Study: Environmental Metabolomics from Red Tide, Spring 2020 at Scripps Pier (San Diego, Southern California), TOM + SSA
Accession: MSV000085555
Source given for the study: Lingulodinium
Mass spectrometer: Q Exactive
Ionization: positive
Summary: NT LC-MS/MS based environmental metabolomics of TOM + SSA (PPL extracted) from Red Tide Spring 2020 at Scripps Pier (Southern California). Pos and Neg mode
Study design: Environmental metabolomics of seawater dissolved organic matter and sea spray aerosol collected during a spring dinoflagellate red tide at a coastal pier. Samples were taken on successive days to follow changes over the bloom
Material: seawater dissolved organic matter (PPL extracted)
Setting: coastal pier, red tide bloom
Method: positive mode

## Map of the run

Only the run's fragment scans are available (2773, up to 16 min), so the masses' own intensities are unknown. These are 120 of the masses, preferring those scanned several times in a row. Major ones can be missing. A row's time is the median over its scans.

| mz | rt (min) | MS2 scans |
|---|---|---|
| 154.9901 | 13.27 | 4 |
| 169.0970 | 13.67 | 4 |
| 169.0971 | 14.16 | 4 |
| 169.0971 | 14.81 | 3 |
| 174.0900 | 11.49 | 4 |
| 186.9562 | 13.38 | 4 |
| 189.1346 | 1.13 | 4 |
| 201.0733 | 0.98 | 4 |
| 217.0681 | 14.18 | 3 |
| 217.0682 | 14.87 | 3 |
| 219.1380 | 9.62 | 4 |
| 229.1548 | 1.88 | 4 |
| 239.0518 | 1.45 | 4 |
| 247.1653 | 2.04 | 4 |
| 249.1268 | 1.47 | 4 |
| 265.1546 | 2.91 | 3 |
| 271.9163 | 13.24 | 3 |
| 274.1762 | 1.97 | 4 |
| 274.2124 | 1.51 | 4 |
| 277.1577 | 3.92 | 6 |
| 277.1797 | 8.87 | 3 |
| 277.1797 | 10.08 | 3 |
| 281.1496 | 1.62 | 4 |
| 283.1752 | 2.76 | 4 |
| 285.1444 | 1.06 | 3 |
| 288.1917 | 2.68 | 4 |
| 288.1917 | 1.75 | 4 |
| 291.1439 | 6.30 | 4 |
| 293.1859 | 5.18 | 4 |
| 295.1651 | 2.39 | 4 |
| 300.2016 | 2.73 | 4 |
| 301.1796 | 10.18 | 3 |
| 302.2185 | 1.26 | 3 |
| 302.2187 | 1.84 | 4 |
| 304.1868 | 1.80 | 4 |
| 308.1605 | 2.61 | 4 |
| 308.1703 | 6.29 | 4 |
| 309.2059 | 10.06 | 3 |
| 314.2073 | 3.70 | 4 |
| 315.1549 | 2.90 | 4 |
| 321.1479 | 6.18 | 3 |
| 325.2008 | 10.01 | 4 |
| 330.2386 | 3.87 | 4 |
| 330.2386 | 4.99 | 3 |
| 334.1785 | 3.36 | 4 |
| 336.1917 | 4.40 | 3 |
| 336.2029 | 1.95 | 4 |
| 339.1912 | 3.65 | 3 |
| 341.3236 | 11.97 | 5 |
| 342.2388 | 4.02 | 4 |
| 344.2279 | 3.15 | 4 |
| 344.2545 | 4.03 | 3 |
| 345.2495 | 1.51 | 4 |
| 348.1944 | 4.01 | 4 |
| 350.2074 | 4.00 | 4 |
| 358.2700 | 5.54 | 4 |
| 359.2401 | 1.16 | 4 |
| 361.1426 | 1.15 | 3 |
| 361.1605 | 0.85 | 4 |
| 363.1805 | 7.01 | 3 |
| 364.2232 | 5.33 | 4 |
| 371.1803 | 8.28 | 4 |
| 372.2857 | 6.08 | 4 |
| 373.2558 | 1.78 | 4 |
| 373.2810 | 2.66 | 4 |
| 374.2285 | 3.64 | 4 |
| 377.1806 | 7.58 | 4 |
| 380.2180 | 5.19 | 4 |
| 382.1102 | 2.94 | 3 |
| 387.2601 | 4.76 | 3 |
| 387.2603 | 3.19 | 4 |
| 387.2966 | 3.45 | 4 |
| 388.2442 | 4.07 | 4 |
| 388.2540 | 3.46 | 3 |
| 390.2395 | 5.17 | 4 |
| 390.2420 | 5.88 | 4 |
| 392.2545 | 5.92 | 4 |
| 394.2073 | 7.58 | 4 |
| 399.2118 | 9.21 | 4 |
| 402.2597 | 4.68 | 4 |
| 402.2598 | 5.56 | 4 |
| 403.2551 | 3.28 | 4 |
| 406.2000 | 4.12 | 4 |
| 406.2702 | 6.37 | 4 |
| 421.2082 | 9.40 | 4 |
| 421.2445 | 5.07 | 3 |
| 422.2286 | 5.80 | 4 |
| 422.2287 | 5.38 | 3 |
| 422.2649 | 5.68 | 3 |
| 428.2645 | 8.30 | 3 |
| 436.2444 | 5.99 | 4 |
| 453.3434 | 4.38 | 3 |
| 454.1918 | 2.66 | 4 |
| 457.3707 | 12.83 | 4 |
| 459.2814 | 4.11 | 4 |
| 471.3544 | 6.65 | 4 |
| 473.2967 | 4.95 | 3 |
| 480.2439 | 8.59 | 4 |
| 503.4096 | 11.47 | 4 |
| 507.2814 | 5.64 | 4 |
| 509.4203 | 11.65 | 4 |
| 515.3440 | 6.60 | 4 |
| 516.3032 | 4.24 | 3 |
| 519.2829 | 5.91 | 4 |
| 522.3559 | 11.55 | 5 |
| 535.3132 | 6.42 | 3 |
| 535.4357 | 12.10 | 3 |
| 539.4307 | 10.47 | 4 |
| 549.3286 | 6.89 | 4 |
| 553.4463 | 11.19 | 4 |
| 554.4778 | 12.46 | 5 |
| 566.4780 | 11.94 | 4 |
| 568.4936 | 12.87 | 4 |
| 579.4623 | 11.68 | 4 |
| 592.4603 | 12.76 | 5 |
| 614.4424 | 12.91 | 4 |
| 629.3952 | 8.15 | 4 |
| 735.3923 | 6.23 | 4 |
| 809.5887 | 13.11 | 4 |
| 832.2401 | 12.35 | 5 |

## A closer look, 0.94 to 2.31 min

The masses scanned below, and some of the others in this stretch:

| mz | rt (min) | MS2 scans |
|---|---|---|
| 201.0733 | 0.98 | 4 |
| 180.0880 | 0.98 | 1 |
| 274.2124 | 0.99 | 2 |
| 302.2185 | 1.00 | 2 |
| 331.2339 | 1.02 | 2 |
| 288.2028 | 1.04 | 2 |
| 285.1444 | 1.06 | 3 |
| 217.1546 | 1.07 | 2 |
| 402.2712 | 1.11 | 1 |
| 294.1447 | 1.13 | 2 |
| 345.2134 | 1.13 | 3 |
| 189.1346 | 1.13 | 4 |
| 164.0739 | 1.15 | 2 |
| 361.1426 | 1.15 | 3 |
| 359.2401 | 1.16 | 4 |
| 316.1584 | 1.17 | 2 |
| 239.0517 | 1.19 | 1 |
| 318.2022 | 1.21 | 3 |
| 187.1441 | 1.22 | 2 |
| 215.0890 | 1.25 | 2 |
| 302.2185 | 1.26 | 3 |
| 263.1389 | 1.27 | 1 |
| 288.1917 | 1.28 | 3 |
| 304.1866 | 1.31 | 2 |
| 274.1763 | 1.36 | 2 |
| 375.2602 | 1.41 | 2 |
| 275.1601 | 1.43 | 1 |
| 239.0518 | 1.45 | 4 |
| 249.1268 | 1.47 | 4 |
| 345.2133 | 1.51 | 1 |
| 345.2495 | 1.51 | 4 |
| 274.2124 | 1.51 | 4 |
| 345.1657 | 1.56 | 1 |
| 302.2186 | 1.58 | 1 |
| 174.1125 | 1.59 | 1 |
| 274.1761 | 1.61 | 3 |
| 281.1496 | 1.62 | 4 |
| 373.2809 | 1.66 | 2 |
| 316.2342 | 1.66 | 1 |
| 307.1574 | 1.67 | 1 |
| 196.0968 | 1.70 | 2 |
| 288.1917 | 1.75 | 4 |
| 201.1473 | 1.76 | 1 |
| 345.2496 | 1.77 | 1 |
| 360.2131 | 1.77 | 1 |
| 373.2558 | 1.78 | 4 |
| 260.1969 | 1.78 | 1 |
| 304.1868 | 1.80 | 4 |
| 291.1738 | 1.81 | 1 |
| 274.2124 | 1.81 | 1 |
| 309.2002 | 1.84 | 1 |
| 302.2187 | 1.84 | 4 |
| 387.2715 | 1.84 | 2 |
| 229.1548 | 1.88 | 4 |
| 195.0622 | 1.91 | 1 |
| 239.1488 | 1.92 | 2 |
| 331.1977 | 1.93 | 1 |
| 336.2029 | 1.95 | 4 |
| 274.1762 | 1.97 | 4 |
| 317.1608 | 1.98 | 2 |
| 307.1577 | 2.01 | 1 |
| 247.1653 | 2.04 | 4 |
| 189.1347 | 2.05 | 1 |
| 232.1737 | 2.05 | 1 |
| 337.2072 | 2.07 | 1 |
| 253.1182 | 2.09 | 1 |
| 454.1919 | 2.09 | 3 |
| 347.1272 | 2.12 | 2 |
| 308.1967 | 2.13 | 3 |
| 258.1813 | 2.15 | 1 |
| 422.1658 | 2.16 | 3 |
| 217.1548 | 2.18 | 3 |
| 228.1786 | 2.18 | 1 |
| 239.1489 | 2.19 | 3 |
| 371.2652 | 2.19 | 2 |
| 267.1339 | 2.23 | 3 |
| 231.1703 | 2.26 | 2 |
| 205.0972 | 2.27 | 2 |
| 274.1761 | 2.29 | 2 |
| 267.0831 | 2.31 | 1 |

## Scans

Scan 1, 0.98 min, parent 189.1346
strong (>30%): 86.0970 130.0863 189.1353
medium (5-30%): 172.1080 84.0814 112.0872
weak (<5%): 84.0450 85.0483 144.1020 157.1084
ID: Composition C7H17N4O2+; not identified further.
Peak assignments:
- m/z 84.0450 C4H6NO+
- m/z 84.0814 C5H10N+
- m/z 86.0970 C5H12N+
- m/z 112.0872 C5H10N3+
- m/z 130.0863 C6H12NO2+
- m/z 172.1080 C7H14N3O2+
- m/z 189.1353 C7H17N4O2+ (precursor)

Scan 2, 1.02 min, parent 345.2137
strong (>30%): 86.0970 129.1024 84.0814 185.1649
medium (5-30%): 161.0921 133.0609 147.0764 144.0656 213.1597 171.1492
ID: Ion C15H29N4O5+, likely [M+H]+ of C15H28N4O5; structure open.
Peak assignments:
- m/z 84.0814 C5H10N+
- m/z 86.0970 C5H12N+
- m/z 129.1024 C6H13N2O+
- m/z 133.0609 C4H9N2O3+
- m/z 144.0656 C6H10NO3+
- m/z 147.0764 C5H11N2O3+
- m/z 161.0921 C6H13N2O3+
- m/z 171.1492 C9H19N2O+
- m/z 185.1649 C10H21N2O+
- m/z 213.1597 C11H21N2O2+
Chance of each structure for C15H28N4O5 [M+H]+:
- CC(C)CC(N)C(=O)NC(C)C(=O)NC(C)C(=O)NC(C)C(=O)O (10%)
- something else (90%)

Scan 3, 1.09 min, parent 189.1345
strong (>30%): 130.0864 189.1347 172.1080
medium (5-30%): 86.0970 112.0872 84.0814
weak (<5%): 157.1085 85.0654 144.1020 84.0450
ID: Composition C7H17N4O2+; not identified further.
Peak assignments:
- m/z 84.0814 C5H10N+
- m/z 86.0970 C5H12N+
- m/z 112.0872 C5H10N3+
- m/z 130.0864 C6H12NO2+
- m/z 157.1085 C6H13N4O+
- m/z 172.1080 C7H14N3O2+
- m/z 189.1347 C7H17N4O2+ (precursor)

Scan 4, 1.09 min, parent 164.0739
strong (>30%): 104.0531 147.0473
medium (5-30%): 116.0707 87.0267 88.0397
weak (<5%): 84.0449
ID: Composition C6H14NO2S+; not identified further. Class: Carboxylic acids and derivatives.
Peak assignments:
- m/z 87.0267 C4H7S+
- m/z 88.0397 C3H6NO2+
- m/z 104.0531 C4H10NS+
- m/z 116.0707 C5H10NO2+
- m/z 147.0473 C6H11O2S+

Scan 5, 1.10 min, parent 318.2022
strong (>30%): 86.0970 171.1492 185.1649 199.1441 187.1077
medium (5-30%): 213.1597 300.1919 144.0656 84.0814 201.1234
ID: Ion C14H28N3O5+, likely [M+H]+ of C14H27N3O5; structure open.
Peak assignments:
- m/z 84.0814 C5H10N+
- m/z 86.0970 C5H12N+
- m/z 144.0656 C6H10NO3+
- m/z 171.1492 C9H19N2O+
- m/z 185.1649 C10H21N2O+
- m/z 187.1077 C8H15N2O3+
- m/z 199.1441 C10H19N2O2+
- m/z 201.1234 C9H17N2O3+
- m/z 213.1597 C11H21N2O2+
- m/z 300.1919 C14H26N3O4+

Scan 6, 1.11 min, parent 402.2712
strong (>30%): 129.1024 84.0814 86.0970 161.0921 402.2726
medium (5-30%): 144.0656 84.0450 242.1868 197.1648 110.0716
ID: Ion C18H36N5O5+, likely [M+H]+ of C18H35N5O5; structure open.
Peak assignments:
- m/z 84.0450 C4H6NO+
- m/z 84.0814 C5H10N+
- m/z 86.0970 C5H12N+
- m/z 110.0716 C5H8N3+
- m/z 129.1024 C6H13N2O+
- m/z 144.0656 C6H10NO3+
- m/z 161.0921 C6H13N2O3+
- m/z 197.1648 C11H21N2O+
- m/z 242.1868 C12H24N3O2+
- m/z 402.2726 C18H36N5O5+ (precursor)

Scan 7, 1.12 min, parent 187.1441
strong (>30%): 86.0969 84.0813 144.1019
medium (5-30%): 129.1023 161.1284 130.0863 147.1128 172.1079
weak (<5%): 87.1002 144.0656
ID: Composition C9H19N2O2+; not identified further.
Peak assignments:
- m/z 84.0813 C5H10N+
- m/z 86.0969 C5H12N+
- m/z 129.1023 C6H13N2O+
- m/z 130.0863 C6H12NO2+
- m/z 144.1019 C7H14NO2+
- m/z 147.1128 C6H15N2O2+
- m/z 161.1284 C7H17N2O2+

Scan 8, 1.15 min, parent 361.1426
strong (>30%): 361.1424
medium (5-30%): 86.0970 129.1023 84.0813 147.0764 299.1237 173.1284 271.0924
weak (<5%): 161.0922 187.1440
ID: Candidate ion formulas, none certain: C15H25N2O6S+, score 0.62. Top candidate: [M+H]+ of C15H24N2O6S. If C15H25N2O6S+: fragment formulas: 299.1237 C13H19N2O6+, 271.0924 C11H15N2O6+, 187.1440 C9H19N2O2+, 173.1284 C8H17N2O2+, 161.0922 C6H13N2O3+, 147.0764 C5H11N2O3+, 129.1023 C6H13N2O+, 86.0970 C5H12N+, 84.0813 C5H10N+. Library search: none.

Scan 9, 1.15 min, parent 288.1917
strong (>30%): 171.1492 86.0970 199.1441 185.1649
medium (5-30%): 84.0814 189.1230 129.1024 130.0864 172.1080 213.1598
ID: Ion C13H26N3O4+, likely [M+H]+ of C13H25N3O4; structure open. Class: Polypeptides.
Peak assignments:
- m/z 84.0814 C5H10N+
- m/z 86.0970 C5H12N+
- m/z 129.1024 C6H13N2O+
- m/z 130.0864 C6H12NO2+
- m/z 171.1492 C9H19N2O+
- m/z 172.1080 C7H14N3O2+
- m/z 185.1649 C10H21N2O+
- m/z 189.1230 C8H17N2O3+
- m/z 199.1441 C10H19N2O2+
- m/z 213.1598 C11H21N2O2+

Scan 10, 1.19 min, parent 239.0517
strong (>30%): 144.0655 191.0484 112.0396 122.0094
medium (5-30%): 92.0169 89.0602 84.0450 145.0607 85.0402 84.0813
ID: Ion C7H15N2O3S2+, likely [M+H]+ of C7H14N2O3S2; structure open. Class: Carboxylic acids and derivatives.
Peak assignments:
- m/z 84.0450 C4H6NO+
- m/z 84.0813 C5H10N+
- m/z 85.0402 C3H5N2O+
- m/z 89.0602 C4H9O2+
- m/z 92.0169 C2H6NOS+
- m/z 112.0396 C5H6NO2+
- m/z 122.0094 C3H8NS2+
- m/z 144.0655 C6H10NO3+
- m/z 145.0607 C5H9N2O3+
- m/z 191.0484 C6H11N2O3S+
Chance of each structure for C7H14N2O3S2 [M+H]+:
- CSSCC(N)C(=O)NC(C)C(=O)O (in silico) (8%)
- COC(=O)CNC(=O)C(N)CSSC (in silico) (4%)
- something else (88%)

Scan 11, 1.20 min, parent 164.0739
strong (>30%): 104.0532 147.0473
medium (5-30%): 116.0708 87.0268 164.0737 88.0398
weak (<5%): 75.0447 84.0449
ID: Composition C6H14NO2S+; not identified further. Class: Carboxylic acids and derivatives.
Peak assignments:
- m/z 87.0268 C4H7S+
- m/z 88.0398 C3H6NO2+
- m/z 104.0532 C4H10NS+
- m/z 116.0708 C5H10NO2+
- m/z 147.0473 C6H11O2S+
- m/z 164.0737 C6H14NO2S+ (precursor)

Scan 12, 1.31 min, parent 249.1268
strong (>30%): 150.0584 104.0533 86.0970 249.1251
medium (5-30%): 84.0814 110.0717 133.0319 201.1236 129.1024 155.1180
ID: Ion C10H21N2O3S+, likely [M+H]+ of C10H20N2O3S; structure open. Class: Carboxylic acids and derivatives.
Peak assignments:
- m/z 84.0814 C5H10N+
- m/z 86.0970 C5H12N+
- m/z 104.0533 C4H10NS+
- m/z 129.1024 C6H13N2O+
- m/z 133.0319 C5H9O2S+
- m/z 150.0584 C5H12NO2S+
- m/z 155.1180 C8H15N2O+
- m/z 201.1236 C9H17N2O3+
- m/z 249.1251 C10H21N2O3S+ (precursor)

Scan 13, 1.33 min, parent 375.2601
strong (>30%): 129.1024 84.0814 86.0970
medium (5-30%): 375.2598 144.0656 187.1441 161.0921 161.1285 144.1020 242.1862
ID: Ion C17H35N4O5+, likely [M+H]+ of C17H34N4O5; structure open.
Peak assignments:
- m/z 84.0814 C5H10N+
- m/z 86.0970 C5H12N+
- m/z 129.1024 C6H13N2O+
- m/z 144.0656 C6H10NO3+
- m/z 144.1020 C7H14NO2+
- m/z 161.0921 C6H13N2O3+
- m/z 161.1285 C7H17N2O2+
- m/z 187.1441 C9H19N2O2+
- m/z 242.1862 C12H24N3O2+
- m/z 375.2598 C17H35N4O5+ (precursor)

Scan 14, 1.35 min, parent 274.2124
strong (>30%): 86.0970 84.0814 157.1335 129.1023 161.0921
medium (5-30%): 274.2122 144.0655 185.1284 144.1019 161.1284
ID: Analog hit: Lysyl-Isoleucine | CCC(C)C(NC(=O)C(N)CCCCN)C(=O)O | [M+H]+ | delta +14.0157 | +CH2. (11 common, 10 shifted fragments) That gives C13H27N3O3 ([M+H]+). Suggests one more CH2 (methylated form or homolog). The scaffold is a hypothesis.
Peak assignments:
- m/z 84.0814 C5H10N+
- m/z 86.0970 C5H12N+
- m/z 129.1023 C6H13N2O+
- m/z 144.0655 C6H10NO3+
- m/z 144.1019 C7H14NO2+
- m/z 157.1335 C8H17N2O+
- m/z 161.0921 C6H13N2O3+
- m/z 161.1284 C7H17N2O2+
- m/z 185.1284 C9H17N2O2+
- m/z 274.2122 C13H28N3O3+ (precursor)

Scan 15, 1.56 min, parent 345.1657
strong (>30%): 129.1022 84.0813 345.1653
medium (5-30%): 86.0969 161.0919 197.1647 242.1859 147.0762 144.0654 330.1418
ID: Candidate ion formulas, none certain: C15H25N2O7+, score 0.69. Top candidate: [M+H]+ of C15H24N2O7. If C15H25N2O7+: assigned product ions: 197.1647 C11H21N2O+, 161.0919 C6H13N2O3+, 147.0762 C5H11N2O3+, 144.0654 C6H10NO3+, 129.1022 C6H13N2O+, 86.0969 C5H12N+, 84.0813 C5H10N+. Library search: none.

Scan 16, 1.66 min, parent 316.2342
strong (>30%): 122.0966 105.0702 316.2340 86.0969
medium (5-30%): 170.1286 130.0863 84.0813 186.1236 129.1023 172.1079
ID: Tentative composition C14H30N5O3+.
Peak assignments:
- m/z 84.0813 C5H10N+
- m/z 86.0969 C5H12N+
- m/z 105.0702 C8H9+
- m/z 122.0966 C8H12N+
- m/z 129.1023 C6H13N2O+
- m/z 130.0863 C6H12NO2+
- m/z 170.1286 C8H16N3O+
- m/z 172.1079 C7H14N3O2+
- m/z 186.1236 C8H16N3O2+
- m/z 316.2340 C14H30N5O3+ (precursor)

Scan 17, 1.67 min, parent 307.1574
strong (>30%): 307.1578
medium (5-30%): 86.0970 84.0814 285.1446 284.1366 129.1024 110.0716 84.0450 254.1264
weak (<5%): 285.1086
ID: By mass alone: 129.1024 C6H13N2O+, 110.0716 C5H8N3+, 86.0970 C5H12N+, 84.0814 C5H10N+, 84.0450 C4H6NO+. Possible markers: 110.0716 (histidine immonium), 86.0970 (leucine or isoleucine immonium), 84.0814 (lysine or pipecolate immonium). No confident formula. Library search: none.

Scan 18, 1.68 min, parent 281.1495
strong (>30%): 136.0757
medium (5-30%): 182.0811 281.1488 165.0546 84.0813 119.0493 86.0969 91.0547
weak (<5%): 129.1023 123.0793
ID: Ion C14H21N2O4+, likely [M+H]+ of C14H20N2O4; structure open. Class: Carboxylic acids and derivatives.
Peak assignments:
- m/z 84.0813 C5H10N+
- m/z 86.0969 C5H12N+
- m/z 91.0547 C7H7+
- m/z 119.0493 C8H7O+
- m/z 129.1023 C6H13N2O+
- m/z 136.0757 C8H10NO+
- m/z 165.0546 C9H9O3+
- m/z 182.0811 C9H12NO3+
- m/z 281.1488 C14H21N2O4+ (precursor)
Chance of each structure for C14H20N2O4 [M+H]+:
- Val-Tyr, CC(C)C(N)C(=O)NC(Cc1ccc(O)cc1)C(=O)O (13%)
- 2-(5-aminopentanoylamino)-3-(4-hydroxyphenyl)propanoic acid, NCCCCC(=O)NC(Cc1ccc(O)cc1)C(=O)O (9%)
- Tyrosyl-Valine, CC(C)C(NC(=O)C(N)Cc1ccc(O)cc1)C(=O)O (6%)
- something else (72%)

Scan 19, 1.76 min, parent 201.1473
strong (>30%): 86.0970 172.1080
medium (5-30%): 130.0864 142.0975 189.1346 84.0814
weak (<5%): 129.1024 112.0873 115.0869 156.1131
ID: By mass alone: 172.1080 C7H14N3O2+, 142.0975 C6H12N3O+, 130.0864 C6H12NO2+. No confident formula. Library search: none.

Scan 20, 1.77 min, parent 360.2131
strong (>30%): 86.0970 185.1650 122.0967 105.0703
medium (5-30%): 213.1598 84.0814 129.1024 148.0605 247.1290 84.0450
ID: Ion C16H30N3O6+, likely [M+H]+ of C16H29N3O6; structure open. Class: Polypeptides.
Peak assignments:
- m/z 84.0450 C4H6NO+
- m/z 84.0814 C5H10N+
- m/z 86.0970 C5H12N+
- m/z 105.0703 C8H9+
- m/z 122.0967 C8H12N+
- m/z 129.1024 C6H13N2O+
- m/z 148.0605 C5H10NO4+
- m/z 185.1650 C10H21N2O+
- m/z 213.1598 C11H21N2O2+
- m/z 247.1290 C10H19N2O5+
Chance of each structure for C16H29N3O6 [M+H]+:
- Leu-Val-Glu, CC(C)CC(N)C(=O)NC(C(=O)NC(CCC(=O)O)C(=O)O)C(C)C (18%)
- Ile-Val-Glu, CCC(C)C(N)C(=O)NC(C(=O)NC(CCC(=O)O)C(=O)O)C(C)C (9%)
- Val-Leu-Glu, CC(C)CC(NC(=O)C(N)C(C)C)C(=O)NC(CCC(=O)O)C(=O)O (4%)
- something else (69%)

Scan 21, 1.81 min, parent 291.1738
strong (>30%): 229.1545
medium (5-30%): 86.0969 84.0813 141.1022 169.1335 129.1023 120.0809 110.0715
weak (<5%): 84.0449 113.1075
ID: Candidate ion formulas, none certain: C13H27N2O3S+, score 0.90. Top candidate: [M+H]+ of C13H26N2O3S. If C13H27N2O3S+: fragment formulas: 229.1545 C11H21N2O3+, 169.1335 C9H17N2O+, 141.1022 C7H13N2O+, 129.1023 C6H13N2O+, 86.0969 C5H12N+, 84.0813 C5H10N+. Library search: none.

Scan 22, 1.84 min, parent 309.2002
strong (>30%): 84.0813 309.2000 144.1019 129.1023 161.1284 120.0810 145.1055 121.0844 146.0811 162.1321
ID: Ion C16H26N3O3+, likely [M+H]+ of C16H25N3O3; structure open. Class: Carboxylic acids and derivatives. The selected precursor is its M+1 isotope peak.

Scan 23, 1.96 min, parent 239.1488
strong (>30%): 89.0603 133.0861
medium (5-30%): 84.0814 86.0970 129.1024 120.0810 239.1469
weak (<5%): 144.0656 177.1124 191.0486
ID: By mass alone: 133.0861 C6H13O3+, 129.1024 C6H13N2O+, 89.0603 C4H9O2+, 86.0970 C5H12N+, 84.0814 C5H10N+. Possible markers: 133.0861 (polyethylene glycol unit), 89.0603 (polyethylene glycol unit), 84.0814 (lysine or pipecolate immonium). No confident formula. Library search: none.

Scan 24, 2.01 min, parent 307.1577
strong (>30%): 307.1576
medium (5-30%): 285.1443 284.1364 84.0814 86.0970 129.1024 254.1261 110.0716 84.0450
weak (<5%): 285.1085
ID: By mass alone: 129.1024 C6H13N2O+, 110.0716 C5H8N3+, 86.0970 C5H12N+, 84.0814 C5H10N+, 84.0450 C4H6NO+. Possible markers: 110.0716 (histidine immonium), 86.0970 (leucine or isoleucine immonium), 84.0814 (lysine or pipecolate immonium). No confident formula. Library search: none.

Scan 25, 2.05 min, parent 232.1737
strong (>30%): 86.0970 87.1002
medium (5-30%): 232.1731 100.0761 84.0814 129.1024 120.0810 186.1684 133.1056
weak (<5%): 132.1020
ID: Ion C11H23N2O3+, likely [M+H]+ of C11H22N2O3; structure open. Class: Carboxylic acids and derivatives. The selected precursor is its M+1 isotope peak.

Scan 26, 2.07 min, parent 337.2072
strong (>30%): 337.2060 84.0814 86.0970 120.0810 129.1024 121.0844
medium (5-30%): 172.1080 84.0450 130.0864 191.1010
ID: Tentative composition C16H26N5O3+. The selected precursor is its M+1 isotope peak.

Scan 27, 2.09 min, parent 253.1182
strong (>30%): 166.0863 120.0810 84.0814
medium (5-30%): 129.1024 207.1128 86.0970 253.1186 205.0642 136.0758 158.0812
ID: [M+H]+ of C12H16N2O4; probably Ser-phe, NC(CO)C(=O)NC(Cc1ccccc1)C(=O)O or a near isomer. Class: Carboxylic acids and derivatives.
Peak assignments:
- m/z 84.0814 C5H10N+
- m/z 86.0970 C5H12N+
- m/z 129.1024 C6H13N2O+
- m/z 136.0758 C8H10NO+
- m/z 158.0812 C7H12NO3+
- m/z 166.0863 C9H12NO2+
- m/z 207.1128 C11H15N2O2+
- m/z 253.1186 C12H17N2O4+ (precursor)

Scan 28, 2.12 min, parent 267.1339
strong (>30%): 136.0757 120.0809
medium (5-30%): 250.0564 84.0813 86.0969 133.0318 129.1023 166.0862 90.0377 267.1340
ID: Tentatively H-Thr-Phe-OH, CC(O)C(N)C(=O)NC(Cc1ccccc1)C(=O)O or a related isomer (C13H18N2O4, [M+H]+). Class: Carboxylic acids and derivatives.
Peak assignments:
- m/z 84.0813 C5H10N+
- m/z 86.0969 C5H12N+
- m/z 129.1023 C6H13N2O+
- m/z 136.0757 C8H10NO+
- m/z 166.0862 C9H12NO2+
- m/z 267.1340 C13H19N2O4+ (precursor)
Chance of each structure for C13H18N2O4 [M+H]+:
- H-Thr-Phe-OH, CC(O)C(N)C(=O)NC(Cc1ccccc1)C(=O)O (27%)
- something else (73%)

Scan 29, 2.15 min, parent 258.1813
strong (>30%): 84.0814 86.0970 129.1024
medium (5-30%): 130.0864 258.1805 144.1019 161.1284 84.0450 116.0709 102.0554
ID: Ion C12H24N3O3+, likely [M+H]+ of C12H23N3O3; structure open. Class: Carboxylic acids and derivatives.
Peak assignments:
- m/z 84.0450 C4H6NO+
- m/z 84.0814 C5H10N+
- m/z 86.0970 C5H12N+
- m/z 102.0554 C4H8NO2+
- m/z 116.0709 C5H10NO2+
- m/z 129.1024 C6H13N2O+
- m/z 130.0864 C6H12NO2+
- m/z 144.1019 C7H14NO2+
- m/z 161.1284 C7H17N2O2+
- m/z 258.1805 C12H24N3O3+ (precursor)
Chance of each structure for C12H23N3O3 [M+H]+:
- 6-amino-2-[[(2S)-piperidine-2-carbonyl]amino]hexanoic acid, NCCCCC(NC(=O)C1CCCCN1)C(=O)O (10%)
- something else (90%)

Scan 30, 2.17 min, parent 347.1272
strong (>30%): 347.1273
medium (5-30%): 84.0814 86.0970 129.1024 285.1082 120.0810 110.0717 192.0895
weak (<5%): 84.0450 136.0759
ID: Ion C14H23N2O6S+; neutral C14H22N2O6S, RDBE 5; structure open.
Peak assignments:
- m/z 84.0450 C4H6NO+
- m/z 84.0814 C5H10N+
- m/z 86.0970 C5H12N+
- m/z 129.1024 C6H13N2O+
- m/z 136.0759 C8H10NO+
- m/z 192.0895 C10H12N2O2+•
- m/z 285.1082 C12H17N2O6+
- m/z 347.1273 C14H23N2O6S+ (precursor)

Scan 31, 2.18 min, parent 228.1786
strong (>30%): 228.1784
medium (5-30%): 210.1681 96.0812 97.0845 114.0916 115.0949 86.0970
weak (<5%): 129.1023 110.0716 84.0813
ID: Composition C12H23N2O2+; not identified further. The selected precursor is its M+1 isotope peak.

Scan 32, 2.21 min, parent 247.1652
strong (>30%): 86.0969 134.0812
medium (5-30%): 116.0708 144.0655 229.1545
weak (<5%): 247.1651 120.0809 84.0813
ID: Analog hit: Leu-Glu | CC(C)CC(N)C(=O)NC(CCC(=O)O)C(=O)O | [M+H]+ | delta -13.9793 | +H2 -O. (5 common, 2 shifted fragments) Formula C11H22N2O4, [M+H]+. The link is tentative.
Peak assignments:
- m/z 84.0813 C5H10N+
- m/z 86.0969 C5H12N+
- m/z 116.0708 C5H10NO2+
- m/z 134.0812 C5H12NO3+
- m/z 229.1545 C11H21N2O3+
- m/z 247.1651 C11H23N2O4+ (precursor)

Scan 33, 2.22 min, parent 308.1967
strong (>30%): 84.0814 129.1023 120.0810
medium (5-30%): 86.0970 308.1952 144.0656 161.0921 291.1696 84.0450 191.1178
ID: Composition C16H26N3O3+; not identified further.
Peak assignments:
- m/z 84.0450 C4H6NO+
- m/z 84.0814 C5H10N+
- m/z 86.0970 C5H12N+
- m/z 129.1023 C6H13N2O+
- m/z 144.0656 C6H10NO3+
- m/z 161.0921 C6H13N2O3+
- m/z 191.1178 C11H15N2O+
- m/z 308.1952 C16H26N3O3+ (precursor)

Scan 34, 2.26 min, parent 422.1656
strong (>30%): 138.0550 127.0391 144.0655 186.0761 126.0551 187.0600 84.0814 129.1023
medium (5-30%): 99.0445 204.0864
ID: Composition C17H28NO11+; not identified further.
Peak assignments:
- m/z 84.0814 C5H10N+
- m/z 99.0445 C5H7O2+
- m/z 126.0551 C6H8NO2+
- m/z 127.0391 C6H7O3+
- m/z 138.0550 C7H8NO2+
- m/z 144.0655 C6H10NO3+
- m/z 186.0761 C8H12NO4+
- m/z 187.0600 C8H11O5+
- m/z 204.0864 C8H14NO5+

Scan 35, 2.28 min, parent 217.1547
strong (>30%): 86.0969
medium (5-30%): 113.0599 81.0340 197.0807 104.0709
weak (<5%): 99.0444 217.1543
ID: Ion C10H21N2O3+, likely [M+H]+ of C10H20N2O3; structure open. Class: Carboxylic acids and derivatives.
Peak assignments:
- m/z 81.0340 C5H5O+
- m/z 86.0969 C5H12N+
- m/z 104.0709 C4H10NO2+
- m/z 113.0599 C6H9O2+
- m/z 217.1543 C10H21N2O3+ (precursor)

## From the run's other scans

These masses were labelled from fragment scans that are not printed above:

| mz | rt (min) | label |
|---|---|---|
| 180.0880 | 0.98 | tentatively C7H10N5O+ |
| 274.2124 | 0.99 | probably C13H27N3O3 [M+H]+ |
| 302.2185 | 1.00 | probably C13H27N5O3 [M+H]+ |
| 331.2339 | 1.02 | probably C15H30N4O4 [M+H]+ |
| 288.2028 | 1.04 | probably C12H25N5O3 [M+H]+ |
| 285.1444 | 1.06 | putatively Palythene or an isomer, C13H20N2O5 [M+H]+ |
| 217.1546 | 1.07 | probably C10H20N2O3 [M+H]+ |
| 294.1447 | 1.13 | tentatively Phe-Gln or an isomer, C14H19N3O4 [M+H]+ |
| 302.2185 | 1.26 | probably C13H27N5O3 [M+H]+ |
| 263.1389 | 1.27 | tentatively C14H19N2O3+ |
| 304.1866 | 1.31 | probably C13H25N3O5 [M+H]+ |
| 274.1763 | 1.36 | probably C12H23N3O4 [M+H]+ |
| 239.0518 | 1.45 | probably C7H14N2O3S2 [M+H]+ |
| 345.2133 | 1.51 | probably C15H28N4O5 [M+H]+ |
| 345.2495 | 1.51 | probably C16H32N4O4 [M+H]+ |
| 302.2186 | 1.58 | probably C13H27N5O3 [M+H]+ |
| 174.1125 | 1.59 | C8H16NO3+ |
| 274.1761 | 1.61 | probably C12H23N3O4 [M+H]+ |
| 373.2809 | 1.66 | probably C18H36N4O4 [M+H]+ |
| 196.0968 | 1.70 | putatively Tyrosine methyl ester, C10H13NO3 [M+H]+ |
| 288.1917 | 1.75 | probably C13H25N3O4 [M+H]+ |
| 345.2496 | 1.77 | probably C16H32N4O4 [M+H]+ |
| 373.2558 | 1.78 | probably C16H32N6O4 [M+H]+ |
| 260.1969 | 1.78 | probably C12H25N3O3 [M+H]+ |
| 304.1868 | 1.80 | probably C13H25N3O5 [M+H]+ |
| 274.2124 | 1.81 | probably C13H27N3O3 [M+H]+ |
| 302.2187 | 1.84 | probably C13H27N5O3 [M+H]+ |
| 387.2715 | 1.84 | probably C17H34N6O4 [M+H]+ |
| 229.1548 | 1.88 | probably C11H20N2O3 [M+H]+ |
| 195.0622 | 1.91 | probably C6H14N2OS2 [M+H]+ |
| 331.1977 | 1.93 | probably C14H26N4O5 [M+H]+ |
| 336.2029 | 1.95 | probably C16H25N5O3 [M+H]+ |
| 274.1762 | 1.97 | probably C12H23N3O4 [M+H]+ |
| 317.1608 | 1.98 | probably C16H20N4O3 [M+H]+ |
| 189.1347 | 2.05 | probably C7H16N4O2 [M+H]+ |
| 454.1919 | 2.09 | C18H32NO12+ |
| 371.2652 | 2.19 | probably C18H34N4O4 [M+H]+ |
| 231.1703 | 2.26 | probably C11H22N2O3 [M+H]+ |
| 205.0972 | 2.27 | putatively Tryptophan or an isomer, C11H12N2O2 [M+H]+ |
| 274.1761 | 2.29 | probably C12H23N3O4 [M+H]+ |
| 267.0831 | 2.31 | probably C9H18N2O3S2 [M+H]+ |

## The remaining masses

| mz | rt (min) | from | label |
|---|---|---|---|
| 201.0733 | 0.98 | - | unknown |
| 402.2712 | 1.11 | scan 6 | probably C18H35N5O5 [M+H]+ |
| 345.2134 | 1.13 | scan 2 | probably C15H28N4O5 [M+H]+ |
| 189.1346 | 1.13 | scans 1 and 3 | C7H17N4O2+ |
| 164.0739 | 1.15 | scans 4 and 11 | C6H14NO2S+ |
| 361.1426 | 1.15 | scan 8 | unknown |
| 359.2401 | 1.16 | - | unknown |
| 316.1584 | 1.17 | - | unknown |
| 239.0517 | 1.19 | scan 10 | probably C7H14N2O3S2 [M+H]+ |
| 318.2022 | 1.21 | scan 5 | probably C14H27N3O5 [M+H]+ |
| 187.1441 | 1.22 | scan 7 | C9H19N2O2+ |
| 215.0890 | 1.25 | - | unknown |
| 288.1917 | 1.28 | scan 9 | probably C13H25N3O4 [M+H]+ |
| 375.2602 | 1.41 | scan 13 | probably C17H34N4O5 [M+H]+ |
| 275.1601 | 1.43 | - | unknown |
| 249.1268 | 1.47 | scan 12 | probably C10H20N2O3S [M+H]+ |
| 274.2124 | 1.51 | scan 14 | probably C13H27N3O3 [M+H]+ |
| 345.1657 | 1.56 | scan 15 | unknown |
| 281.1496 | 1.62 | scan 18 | probably C14H20N2O4 [M+H]+ |
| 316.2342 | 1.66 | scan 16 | tentatively C14H30N5O3+ |
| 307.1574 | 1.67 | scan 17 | unknown |
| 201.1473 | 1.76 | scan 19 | unknown |
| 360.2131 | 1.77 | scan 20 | probably C16H29N3O6 [M+H]+ |
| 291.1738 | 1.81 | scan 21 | unknown |
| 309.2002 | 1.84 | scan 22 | perhaps an isotope peak of C16H26N3O3+ |
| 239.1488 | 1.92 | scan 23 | unknown |
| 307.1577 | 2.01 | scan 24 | unknown |
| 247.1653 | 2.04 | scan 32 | probably C11H22N2O4 [M+H]+ |
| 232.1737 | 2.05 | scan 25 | perhaps an isotope peak of C11H23N2O3+ |
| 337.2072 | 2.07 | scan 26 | perhaps an isotope peak of C16H26N5O3+ |
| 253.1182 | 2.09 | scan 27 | likely Ser-phe or an isomer, C12H16N2O4 [M+H]+ |
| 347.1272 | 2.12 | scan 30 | C14H23N2O6S+ |
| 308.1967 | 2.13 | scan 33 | C16H26N3O3+ |
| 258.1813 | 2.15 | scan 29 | probably C12H23N3O3 [M+H]+ |
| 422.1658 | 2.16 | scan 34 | C17H28NO11+ |
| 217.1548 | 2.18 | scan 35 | probably C10H20N2O3 [M+H]+ |
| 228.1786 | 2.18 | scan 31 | perhaps an isotope peak of C12H23N2O2+ |
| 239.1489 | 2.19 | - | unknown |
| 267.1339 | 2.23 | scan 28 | tentatively H-Thr-Phe-OH or an isomer, C13H18N2O4 [M+H]+ |